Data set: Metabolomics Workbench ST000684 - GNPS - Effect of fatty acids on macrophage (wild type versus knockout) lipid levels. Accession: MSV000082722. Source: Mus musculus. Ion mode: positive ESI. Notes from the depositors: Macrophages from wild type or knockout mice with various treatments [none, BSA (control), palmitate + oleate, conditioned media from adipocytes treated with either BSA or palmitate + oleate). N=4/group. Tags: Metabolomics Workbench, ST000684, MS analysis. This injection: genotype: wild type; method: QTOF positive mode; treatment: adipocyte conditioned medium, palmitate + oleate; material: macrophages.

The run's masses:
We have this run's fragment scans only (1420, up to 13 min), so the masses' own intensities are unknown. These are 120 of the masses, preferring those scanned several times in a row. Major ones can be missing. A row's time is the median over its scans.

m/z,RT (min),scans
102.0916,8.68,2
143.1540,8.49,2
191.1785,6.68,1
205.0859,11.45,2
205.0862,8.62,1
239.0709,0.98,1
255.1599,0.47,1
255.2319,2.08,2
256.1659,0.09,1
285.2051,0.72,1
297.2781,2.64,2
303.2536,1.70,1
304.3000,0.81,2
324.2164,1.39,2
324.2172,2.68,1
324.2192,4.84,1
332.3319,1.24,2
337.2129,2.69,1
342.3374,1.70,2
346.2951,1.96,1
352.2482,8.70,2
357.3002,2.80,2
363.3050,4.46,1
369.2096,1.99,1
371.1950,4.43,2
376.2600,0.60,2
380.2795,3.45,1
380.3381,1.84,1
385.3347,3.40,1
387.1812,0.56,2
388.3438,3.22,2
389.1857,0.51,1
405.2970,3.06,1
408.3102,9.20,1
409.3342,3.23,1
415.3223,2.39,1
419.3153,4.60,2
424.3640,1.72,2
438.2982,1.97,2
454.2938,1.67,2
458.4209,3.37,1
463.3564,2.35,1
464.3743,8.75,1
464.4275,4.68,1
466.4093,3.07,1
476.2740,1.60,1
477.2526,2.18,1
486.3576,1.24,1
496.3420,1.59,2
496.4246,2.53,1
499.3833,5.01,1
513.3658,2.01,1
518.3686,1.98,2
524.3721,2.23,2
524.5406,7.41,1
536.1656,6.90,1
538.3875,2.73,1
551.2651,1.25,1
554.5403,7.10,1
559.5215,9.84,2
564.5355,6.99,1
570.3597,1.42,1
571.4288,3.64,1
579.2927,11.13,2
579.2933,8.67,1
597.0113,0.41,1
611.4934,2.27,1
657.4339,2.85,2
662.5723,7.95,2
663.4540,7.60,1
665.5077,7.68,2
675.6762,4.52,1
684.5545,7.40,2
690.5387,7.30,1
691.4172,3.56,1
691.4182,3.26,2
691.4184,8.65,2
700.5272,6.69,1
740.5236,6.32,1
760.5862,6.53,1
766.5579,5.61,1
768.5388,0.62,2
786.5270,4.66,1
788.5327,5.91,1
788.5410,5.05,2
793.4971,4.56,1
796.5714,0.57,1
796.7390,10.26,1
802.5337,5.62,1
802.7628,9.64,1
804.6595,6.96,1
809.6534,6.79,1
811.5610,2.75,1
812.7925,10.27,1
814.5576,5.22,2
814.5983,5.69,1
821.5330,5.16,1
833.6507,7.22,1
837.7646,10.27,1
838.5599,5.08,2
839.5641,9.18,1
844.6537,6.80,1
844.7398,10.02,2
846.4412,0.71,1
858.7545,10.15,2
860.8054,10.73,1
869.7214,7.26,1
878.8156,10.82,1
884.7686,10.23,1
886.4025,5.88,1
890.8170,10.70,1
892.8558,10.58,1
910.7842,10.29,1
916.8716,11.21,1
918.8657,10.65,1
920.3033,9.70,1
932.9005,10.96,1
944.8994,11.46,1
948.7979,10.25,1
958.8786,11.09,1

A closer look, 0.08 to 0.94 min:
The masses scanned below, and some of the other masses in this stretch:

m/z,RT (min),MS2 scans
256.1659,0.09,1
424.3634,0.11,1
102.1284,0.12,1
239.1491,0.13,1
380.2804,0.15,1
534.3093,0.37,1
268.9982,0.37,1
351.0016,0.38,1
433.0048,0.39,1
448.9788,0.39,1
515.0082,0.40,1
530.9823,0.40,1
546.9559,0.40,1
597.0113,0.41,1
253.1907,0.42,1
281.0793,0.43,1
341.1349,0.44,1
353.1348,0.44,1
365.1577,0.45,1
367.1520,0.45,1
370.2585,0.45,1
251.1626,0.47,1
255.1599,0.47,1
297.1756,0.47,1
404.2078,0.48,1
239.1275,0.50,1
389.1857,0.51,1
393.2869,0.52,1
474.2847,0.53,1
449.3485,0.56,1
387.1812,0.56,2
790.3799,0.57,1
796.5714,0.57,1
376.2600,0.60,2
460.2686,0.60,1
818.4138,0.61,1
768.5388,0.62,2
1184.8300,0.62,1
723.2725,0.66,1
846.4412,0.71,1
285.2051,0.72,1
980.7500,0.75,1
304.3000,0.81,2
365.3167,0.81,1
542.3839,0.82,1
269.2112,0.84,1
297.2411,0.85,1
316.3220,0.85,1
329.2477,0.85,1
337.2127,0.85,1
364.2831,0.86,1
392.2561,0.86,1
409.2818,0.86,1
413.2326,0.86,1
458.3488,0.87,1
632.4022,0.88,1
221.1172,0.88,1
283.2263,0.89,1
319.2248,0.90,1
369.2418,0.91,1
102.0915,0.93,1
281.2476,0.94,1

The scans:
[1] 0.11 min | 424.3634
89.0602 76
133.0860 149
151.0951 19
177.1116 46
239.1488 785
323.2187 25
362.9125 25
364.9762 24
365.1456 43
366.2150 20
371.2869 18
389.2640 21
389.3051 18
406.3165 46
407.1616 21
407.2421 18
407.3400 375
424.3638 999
Low-mass fragments fit 89.0602 C4H9O2+. No formula scored well. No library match.

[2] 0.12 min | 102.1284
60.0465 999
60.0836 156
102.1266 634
Ion formula probably C6H16N+.

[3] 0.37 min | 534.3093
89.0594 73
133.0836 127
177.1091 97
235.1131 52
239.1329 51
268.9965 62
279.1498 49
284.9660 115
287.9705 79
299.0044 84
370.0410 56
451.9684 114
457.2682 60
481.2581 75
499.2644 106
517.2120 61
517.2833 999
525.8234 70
Neutral losses: NH3 to 517.2833. Low-mass fragments fit 89.0594 C4H9O2+. No formula scored well. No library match.

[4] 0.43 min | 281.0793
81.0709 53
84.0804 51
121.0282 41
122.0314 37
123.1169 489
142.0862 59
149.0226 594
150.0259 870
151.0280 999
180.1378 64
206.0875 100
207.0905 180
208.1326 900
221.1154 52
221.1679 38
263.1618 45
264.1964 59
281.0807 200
Low-mass fragments fit 123.1169 C9H15+, 84.0804 C5H10N+. No formula scored well. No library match.

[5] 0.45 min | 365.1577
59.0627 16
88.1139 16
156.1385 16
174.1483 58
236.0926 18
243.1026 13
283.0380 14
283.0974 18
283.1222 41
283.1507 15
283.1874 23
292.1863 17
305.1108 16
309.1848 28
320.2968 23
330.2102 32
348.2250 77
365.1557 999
Low-mass fragments fit 156.1385 C9H18NO+. No formula scored well. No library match.

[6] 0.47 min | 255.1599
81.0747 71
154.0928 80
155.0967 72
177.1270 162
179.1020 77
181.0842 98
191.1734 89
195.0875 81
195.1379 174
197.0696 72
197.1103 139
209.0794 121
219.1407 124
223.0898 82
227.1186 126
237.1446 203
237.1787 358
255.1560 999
Neutral losses: C2H4O2 to 195.1379. No formula scored well. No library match.

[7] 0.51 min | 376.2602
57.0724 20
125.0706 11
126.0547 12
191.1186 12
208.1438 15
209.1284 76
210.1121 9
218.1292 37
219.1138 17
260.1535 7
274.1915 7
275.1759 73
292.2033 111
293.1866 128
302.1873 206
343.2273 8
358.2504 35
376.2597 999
[M+H]+ of C21H33N3O3; best candidate, uncertain: CC(C)(C)C(=O)Nc1cc(NC(=O)C(C)(C)C)cc(NC(=O)C(C)(C)C)c1. Estimated probability 0.70. Class: Benzene and substituted derivatives.
Peaks:
  m/z 125.0706 C6H9N2O+
  m/z 126.0547 C6H8NO2+
  m/z 191.1186 C11H15N2O+
  m/z 208.1438 C11H18N3O+
  m/z 209.1284 C11H17N2O2+
  m/z 210.1121 C11H16NO3+
  m/z 218.1292 C12H16N3O+
  m/z 219.1138 C12H15N2O2+
  m/z 275.1759 C16H23N2O2+
  m/z 293.1866 C16H25N2O3+ (loss of C5H9N)
  m/z 358.2504 C21H32N3O2+ (loss of H2O)
  m/z 376.2597 C21H34N3O3+ precursor
Chance of each structure for C21H33N3O3 [M+H]+:
  CC(C)(C)C(=O)Nc1cc(NC(=O)C(C)(C)C)cc(NC(=O)C(C)(C)C)c1 (70%)
  something else (30%)

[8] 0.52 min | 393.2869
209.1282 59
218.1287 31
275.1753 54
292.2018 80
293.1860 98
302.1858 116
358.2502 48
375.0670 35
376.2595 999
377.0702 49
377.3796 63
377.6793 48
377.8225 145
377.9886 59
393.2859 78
Comes out with scan 7, and together they fit one molecule, C21H33N3O3, as [M+H]+ there and [M+NH4]+ here. [M+NH4]+ of C21H33N3O3; best candidate, uncertain: CC(C)(C)C(=O)Nc1cc(NC(=O)C(C)(C)C)cc(NC(=O)C(C)(C)C)c1. Estimated probability 0.63. Class: Benzene and substituted derivatives.
Peaks:
  m/z 209.1282 C11H17N2O2+
  m/z 275.1753 C16H23N2O2+
  m/z 292.2018 C16H26N3O2+
  m/z 293.1860 C16H25N2O3+
  m/z 302.1858 C19H26O3+•
  m/z 358.2502 C21H32N3O2+ (loss of H2O + NH3)
  m/z 376.2595 C21H34N3O3+ (loss of NH3)
  m/z 393.2859 C21H37N4O3+ precursor
Chance of each structure for C21H33N3O3 [M+NH4]+:
  CC(C)(C)C(=O)Nc1cc(NC(=O)C(C)(C)C)cc(NC(=O)C(C)(C)C)c1 (63%)
  N-[3,5-bis(2-methylbutanoylamino)phenyl]-2-methylbutanamide, CCC(C)C(=O)Nc1cc(NC(=O)C(C)CC)cc(NC(=O)C(C)CC)c1 (5%)
  something else (32%)

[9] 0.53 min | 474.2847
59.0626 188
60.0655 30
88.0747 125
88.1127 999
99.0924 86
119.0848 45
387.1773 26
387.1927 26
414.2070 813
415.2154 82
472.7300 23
Low-mass fragments fit 99.0924 C5H11N2+, 88.1127 C5H14N+, 88.0747 C4H10NO+. No formula scored well. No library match.

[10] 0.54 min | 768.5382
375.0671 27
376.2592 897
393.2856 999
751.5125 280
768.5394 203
Appears at about the same time as scan 7, and the two masses fit one molecule, C21H33N3O3, as [M+H]+ there and [2M+NH4]+ here. [2M+NH4]+ of C21H33N3O3; best candidate, uncertain: CC(C)(C)C(=O)Nc1cc(NC(=O)C(C)(C)C)cc(NC(=O)C(C)(C)C)c1. Estimated probability 0.65. Class: Benzene and substituted derivatives. Another ion of the same compound would help confirm this.
Peaks:
  m/z 376.2592 C21H34N3O3+
  m/z 393.2856 C21H37N4O3+
  m/z 751.5125 C42H67N6O6+ (loss of NH3)
  m/z 768.5394 C42H70N7O6+ precursor

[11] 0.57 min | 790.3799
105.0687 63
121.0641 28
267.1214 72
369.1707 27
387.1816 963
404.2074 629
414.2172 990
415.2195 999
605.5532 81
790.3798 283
Ion formula probably C44H56NO12+. Another ion of the same compound would help confirm this. Estimated probability 0.51.
Peaks:
  m/z 267.1214 C14H19O5+
  m/z 387.1816 C22H27O6+
  m/z 404.2074 C22H30NO6+
  m/z 414.2172 C28H30O3+•
  m/z 790.3798 C44H56NO12+ precursor

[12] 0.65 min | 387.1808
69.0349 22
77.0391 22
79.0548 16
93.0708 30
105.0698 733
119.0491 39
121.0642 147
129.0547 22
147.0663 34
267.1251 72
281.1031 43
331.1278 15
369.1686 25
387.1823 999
Ion C22H27O6+, likely [M+H]+ of C22H26O6; structure open. Estimated probability 0.89.
Peaks:
  m/z 93.0708 C7H9+
  m/z 105.0698 C8H9+
  m/z 119.0491 C8H7O+
  m/z 121.0642 C8H9O+
  m/z 281.1031 C14H17O6+
  m/z 387.1823 C22H27O6+ precursor
Chance of each structure for C22H26O6 [M+H]+:
  Cc1ccc(C2OC3COC(c4ccc(C)cc4)OC3C(C(O)CO)O2)cc1 (51%)
  Cc1ccc(C2OCC(C3OC(c4ccc(C)cc4)OC3C(O)CO)O2)cc1 (5%)
  Cc1ccc(C2OCC(C(O)C(O)C3COC(c4ccc(C)cc4)O3)O2)cc1 (4%)
  something else (40%)

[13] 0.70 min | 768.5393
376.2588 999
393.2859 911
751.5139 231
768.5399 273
Comes out with scan 7, and together they fit one molecule, C21H33N3O3, as [M+H]+ there and [2M+NH4]+ here. [2M+NH4]+ of C21H33N3O3; best candidate, uncertain: CC(C)(C)C(=O)Nc1cc(NC(=O)C(C)(C)C)cc(NC(=O)C(C)(C)C)c1. Estimated probability 0.64. Class: Benzene and substituted derivatives. Another ion of the same compound would help confirm this.
Peaks:
  m/z 376.2588 C21H34N3O3+
  m/z 393.2859 C21H37N4O3+
  m/z 751.5139 C42H67N6O6+ (loss of NH3)
  m/z 768.5399 C42H70N7O6+ precursor

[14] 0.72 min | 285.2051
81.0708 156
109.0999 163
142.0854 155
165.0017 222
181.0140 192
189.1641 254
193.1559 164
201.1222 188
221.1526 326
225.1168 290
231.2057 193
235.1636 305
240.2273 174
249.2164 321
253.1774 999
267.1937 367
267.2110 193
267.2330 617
Neutral losses: H2O to 267.1937. No formula scored well. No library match.

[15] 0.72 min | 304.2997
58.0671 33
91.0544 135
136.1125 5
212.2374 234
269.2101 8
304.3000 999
Ion formula C21H38N+; adduct and structure open. Estimated probability 1.00. Class: Benzene and substituted derivatives.
Peaks:
  m/z 91.0544 C7H7+
  m/z 212.2374 C14H30N+ (loss of C7H8)
  m/z 304.3000 C21H38N+ precursor

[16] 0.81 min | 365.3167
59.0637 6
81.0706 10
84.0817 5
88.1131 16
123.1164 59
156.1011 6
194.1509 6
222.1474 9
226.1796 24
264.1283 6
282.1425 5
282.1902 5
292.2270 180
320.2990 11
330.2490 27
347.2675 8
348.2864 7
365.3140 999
Ion C22H41N2O2+, likely [M+H]+ of C22H40N2O2; structure open. Estimated probability 0.95.
Peaks:
  m/z 81.0706 C6H9+
  m/z 123.1164 C9H15+
  m/z 222.1474 C13H20NO2+
  m/z 226.1796 C13H24NO2+
  m/z 292.2270 C18H30NO2+ (loss of C4H11N)
  m/z 365.3140 C22H41N2O2+ precursor
Chance of each structure for C22H40N2O2 [M+H]+:
  CCC(C)(CC)C1C(=O)N(C2CC(C)(C)NC(C)(C)C2)C(=O)C1C(C)C (6%)
  CCCCCCCCCC1CC(=O)N(C2CC(C)(C)NC(C)(C)C2)C1=O (in silico) (4%)
  something else (90%)

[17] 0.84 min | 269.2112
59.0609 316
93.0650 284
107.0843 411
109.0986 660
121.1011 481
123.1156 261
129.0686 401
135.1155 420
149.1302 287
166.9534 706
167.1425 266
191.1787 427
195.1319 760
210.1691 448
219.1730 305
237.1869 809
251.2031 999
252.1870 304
Low-mass fragments fit 121.1011 C9H13+, 59.0609 C2H7N2+. No formula scored well. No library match.

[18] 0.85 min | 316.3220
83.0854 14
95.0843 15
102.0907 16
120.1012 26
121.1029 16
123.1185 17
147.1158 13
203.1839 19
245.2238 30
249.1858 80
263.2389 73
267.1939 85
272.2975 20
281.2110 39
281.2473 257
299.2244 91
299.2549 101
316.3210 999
Low-mass fragments fit 120.1012 C5H14NO2+, 83.0854 C6H11+. No formula scored well. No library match.

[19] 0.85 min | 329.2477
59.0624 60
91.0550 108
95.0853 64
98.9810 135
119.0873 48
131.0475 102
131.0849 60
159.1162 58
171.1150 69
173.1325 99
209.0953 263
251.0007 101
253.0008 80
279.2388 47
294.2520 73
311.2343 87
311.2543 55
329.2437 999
Low-mass fragments fit 173.1325 C13H17+, 159.1162 C12H15+, 131.0849 C10H11+, 95.0853 C7H11+, 91.0550 C7H7+. Often a marker: 91.0550 (benzyl or tropylium); isomers are possible. No formula scored well. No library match.

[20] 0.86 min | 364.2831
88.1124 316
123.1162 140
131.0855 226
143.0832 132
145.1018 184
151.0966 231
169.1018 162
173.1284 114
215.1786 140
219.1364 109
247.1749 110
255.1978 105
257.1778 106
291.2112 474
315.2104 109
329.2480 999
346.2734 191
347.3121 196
Ion formula probably C22H38NO3+. Estimated probability 0.74.
Peaks:
  m/z 123.1162 C9H15+
  m/z 131.0855 C10H11+
  m/z 145.1018 C11H13+
  m/z 169.1018 C13H13+
  m/z 215.1786 C16H23+
  m/z 329.2480 C22H33O2+ (loss of H2O + NH3)
  m/z 346.2734 C22H36NO2+ (loss of H2O)

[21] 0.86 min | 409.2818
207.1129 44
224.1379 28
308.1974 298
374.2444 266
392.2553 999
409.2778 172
Comes out with scan 16, and together they fit one molecule, C22H40N2O2, as [M+H]+ there and [M+2Na-H]+ here. From this scan alone: Ion formula probably C21H37N4O4+. Estimated probability 0.89.
Peaks:
  m/z 207.1129 C11H15N2O2+
  m/z 308.1974 C16H26N3O3+
  m/z 374.2444 C21H32N3O3+ (loss of H2O + NH3)
  m/z 392.2553 C21H34N3O4+ (loss of NH3)
  m/z 409.2778 C21H37N4O4+ precursor
Chance of each structure for C21H33N3O4 [M+NH4]+:
  CC(C)(C)C(=O)Nc1cc(NC(=O)C(C)(C)C)c(O)c(NC(=O)C(C)(C)C)c1 (in silico) (17%)
  something else (83%)

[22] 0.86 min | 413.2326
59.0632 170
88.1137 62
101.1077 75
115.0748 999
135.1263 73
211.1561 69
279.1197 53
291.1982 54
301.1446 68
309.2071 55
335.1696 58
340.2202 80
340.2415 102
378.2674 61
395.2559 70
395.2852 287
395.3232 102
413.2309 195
Ion formula probably C25H33O5+. Estimated probability 0.66.
Peaks:
  m/z 115.0748 C6H11O2+
  m/z 301.1446 C18H21O4+
  m/z 309.2071 C18H29O4+
  m/z 340.2415 C23H32O2+•
  m/z 413.2309 C25H33O5+ precursor

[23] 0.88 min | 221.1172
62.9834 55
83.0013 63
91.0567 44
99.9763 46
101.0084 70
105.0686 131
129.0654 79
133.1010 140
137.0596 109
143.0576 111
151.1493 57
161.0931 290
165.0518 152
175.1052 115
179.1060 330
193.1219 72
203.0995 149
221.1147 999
Neutral losses: CO to 193.1219, C2H2O to 179.1060. Low-mass fragments fit 133.1010 C10H13+. No formula scored well. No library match.

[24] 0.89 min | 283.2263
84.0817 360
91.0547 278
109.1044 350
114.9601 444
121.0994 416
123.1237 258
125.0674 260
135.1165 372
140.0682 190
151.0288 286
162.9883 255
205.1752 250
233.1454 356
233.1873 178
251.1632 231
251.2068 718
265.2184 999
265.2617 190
Low-mass fragments fit 135.1165 C10H15+. No formula scored well. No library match.

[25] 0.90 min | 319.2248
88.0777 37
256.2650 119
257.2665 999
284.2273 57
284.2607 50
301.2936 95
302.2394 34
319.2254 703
Ion formula probably C20H31O3+. This scan alone may not settle the call.

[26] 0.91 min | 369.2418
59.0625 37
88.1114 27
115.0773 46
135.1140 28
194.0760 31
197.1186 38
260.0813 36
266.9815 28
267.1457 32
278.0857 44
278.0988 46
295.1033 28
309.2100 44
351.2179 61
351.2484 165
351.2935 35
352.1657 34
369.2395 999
Low-mass fragments fit 88.1114 C5H14N+. No formula scored well. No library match.

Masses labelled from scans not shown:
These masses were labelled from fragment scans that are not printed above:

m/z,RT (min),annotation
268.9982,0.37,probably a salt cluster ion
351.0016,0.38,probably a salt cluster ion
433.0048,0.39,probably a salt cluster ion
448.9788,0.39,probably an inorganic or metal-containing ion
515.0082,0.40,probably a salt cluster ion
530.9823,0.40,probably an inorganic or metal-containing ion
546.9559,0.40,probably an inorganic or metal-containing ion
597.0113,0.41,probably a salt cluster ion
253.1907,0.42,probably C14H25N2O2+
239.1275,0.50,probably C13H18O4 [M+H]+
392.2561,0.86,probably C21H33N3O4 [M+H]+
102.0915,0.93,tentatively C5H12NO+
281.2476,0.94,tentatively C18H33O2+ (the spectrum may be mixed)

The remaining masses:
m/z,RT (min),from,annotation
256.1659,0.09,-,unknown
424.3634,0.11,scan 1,unknown
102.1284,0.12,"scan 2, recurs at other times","tentatively C6H16N+ (perhaps background, or a peak's tail)"
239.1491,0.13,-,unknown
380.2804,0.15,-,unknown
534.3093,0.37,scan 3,unknown
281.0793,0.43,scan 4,unknown
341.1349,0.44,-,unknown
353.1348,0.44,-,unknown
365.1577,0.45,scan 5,unknown
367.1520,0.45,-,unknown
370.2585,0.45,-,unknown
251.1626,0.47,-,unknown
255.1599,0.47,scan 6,unknown
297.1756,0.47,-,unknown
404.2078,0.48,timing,probably [M+NH4]+ of the molecule that gives 387.1812 (C22H26O6)
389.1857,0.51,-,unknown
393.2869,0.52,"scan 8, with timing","probably [M+NH4]+ of the molecule that gives 376.2600 (C21H33N3O3), usually a lab contaminant"
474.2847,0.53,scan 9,unknown
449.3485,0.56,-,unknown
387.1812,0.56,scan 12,probably C22H26O6 [M+H]+
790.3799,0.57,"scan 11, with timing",probably [2M+NH4]+ of the molecule that gives 387.1812 (C22H26O6)
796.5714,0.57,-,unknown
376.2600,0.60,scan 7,"tentatively CC(C)(C)C(=O)Nc1cc(NC(=O)C(C)(C)C)cc(NC(=O)C(C)(C)C)c1, C21H33N3O3 [M+H]+, usually a lab contaminant"
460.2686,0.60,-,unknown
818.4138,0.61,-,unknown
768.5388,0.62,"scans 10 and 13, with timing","probably [2M+NH4]+ of the molecule that gives 376.2600 (C21H33N3O3), usually a lab contaminant"
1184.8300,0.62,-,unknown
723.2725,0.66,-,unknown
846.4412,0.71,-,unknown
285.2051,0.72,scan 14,unknown
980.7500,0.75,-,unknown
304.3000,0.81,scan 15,C21H38N+
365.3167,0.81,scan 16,probably C22H40N2O2 [M+H]+
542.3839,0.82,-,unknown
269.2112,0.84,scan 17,unknown
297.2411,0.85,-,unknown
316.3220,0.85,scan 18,unknown
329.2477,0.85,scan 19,unknown
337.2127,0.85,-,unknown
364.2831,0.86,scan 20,tentatively C22H38NO3+
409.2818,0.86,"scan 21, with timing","tentatively C21H37N4O4+, though it may just be [M+2Na-H]+ of the molecule that gives 365.3167 (C22H40N2O2)"
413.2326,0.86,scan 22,tentatively C25H33O5+
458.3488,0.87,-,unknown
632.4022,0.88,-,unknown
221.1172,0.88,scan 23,unknown
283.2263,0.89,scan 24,unknown
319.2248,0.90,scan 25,tentatively C20H31O3+
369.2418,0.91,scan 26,unknown

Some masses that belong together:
- At 0.56 min, 3 masses probably come from one molecule, C22H26O6: 387.1812 [M+H]+, 404.2078 [M+NH4]+ and 790.3799 [2M+NH4]+.
- At 0.60 min, 3 masses probably come from one molecule, tentatively CC(C)(C)C(=O)Nc1cc(NC(=O)C(C)(C)C)cc(NC(=O)C(C)(C)C)c1 (C21H33N3O3), usually a lab contaminant: 376.2600 [M+H]+, 393.2869 [M+NH4]+ and 768.5388 [2M+NH4]+.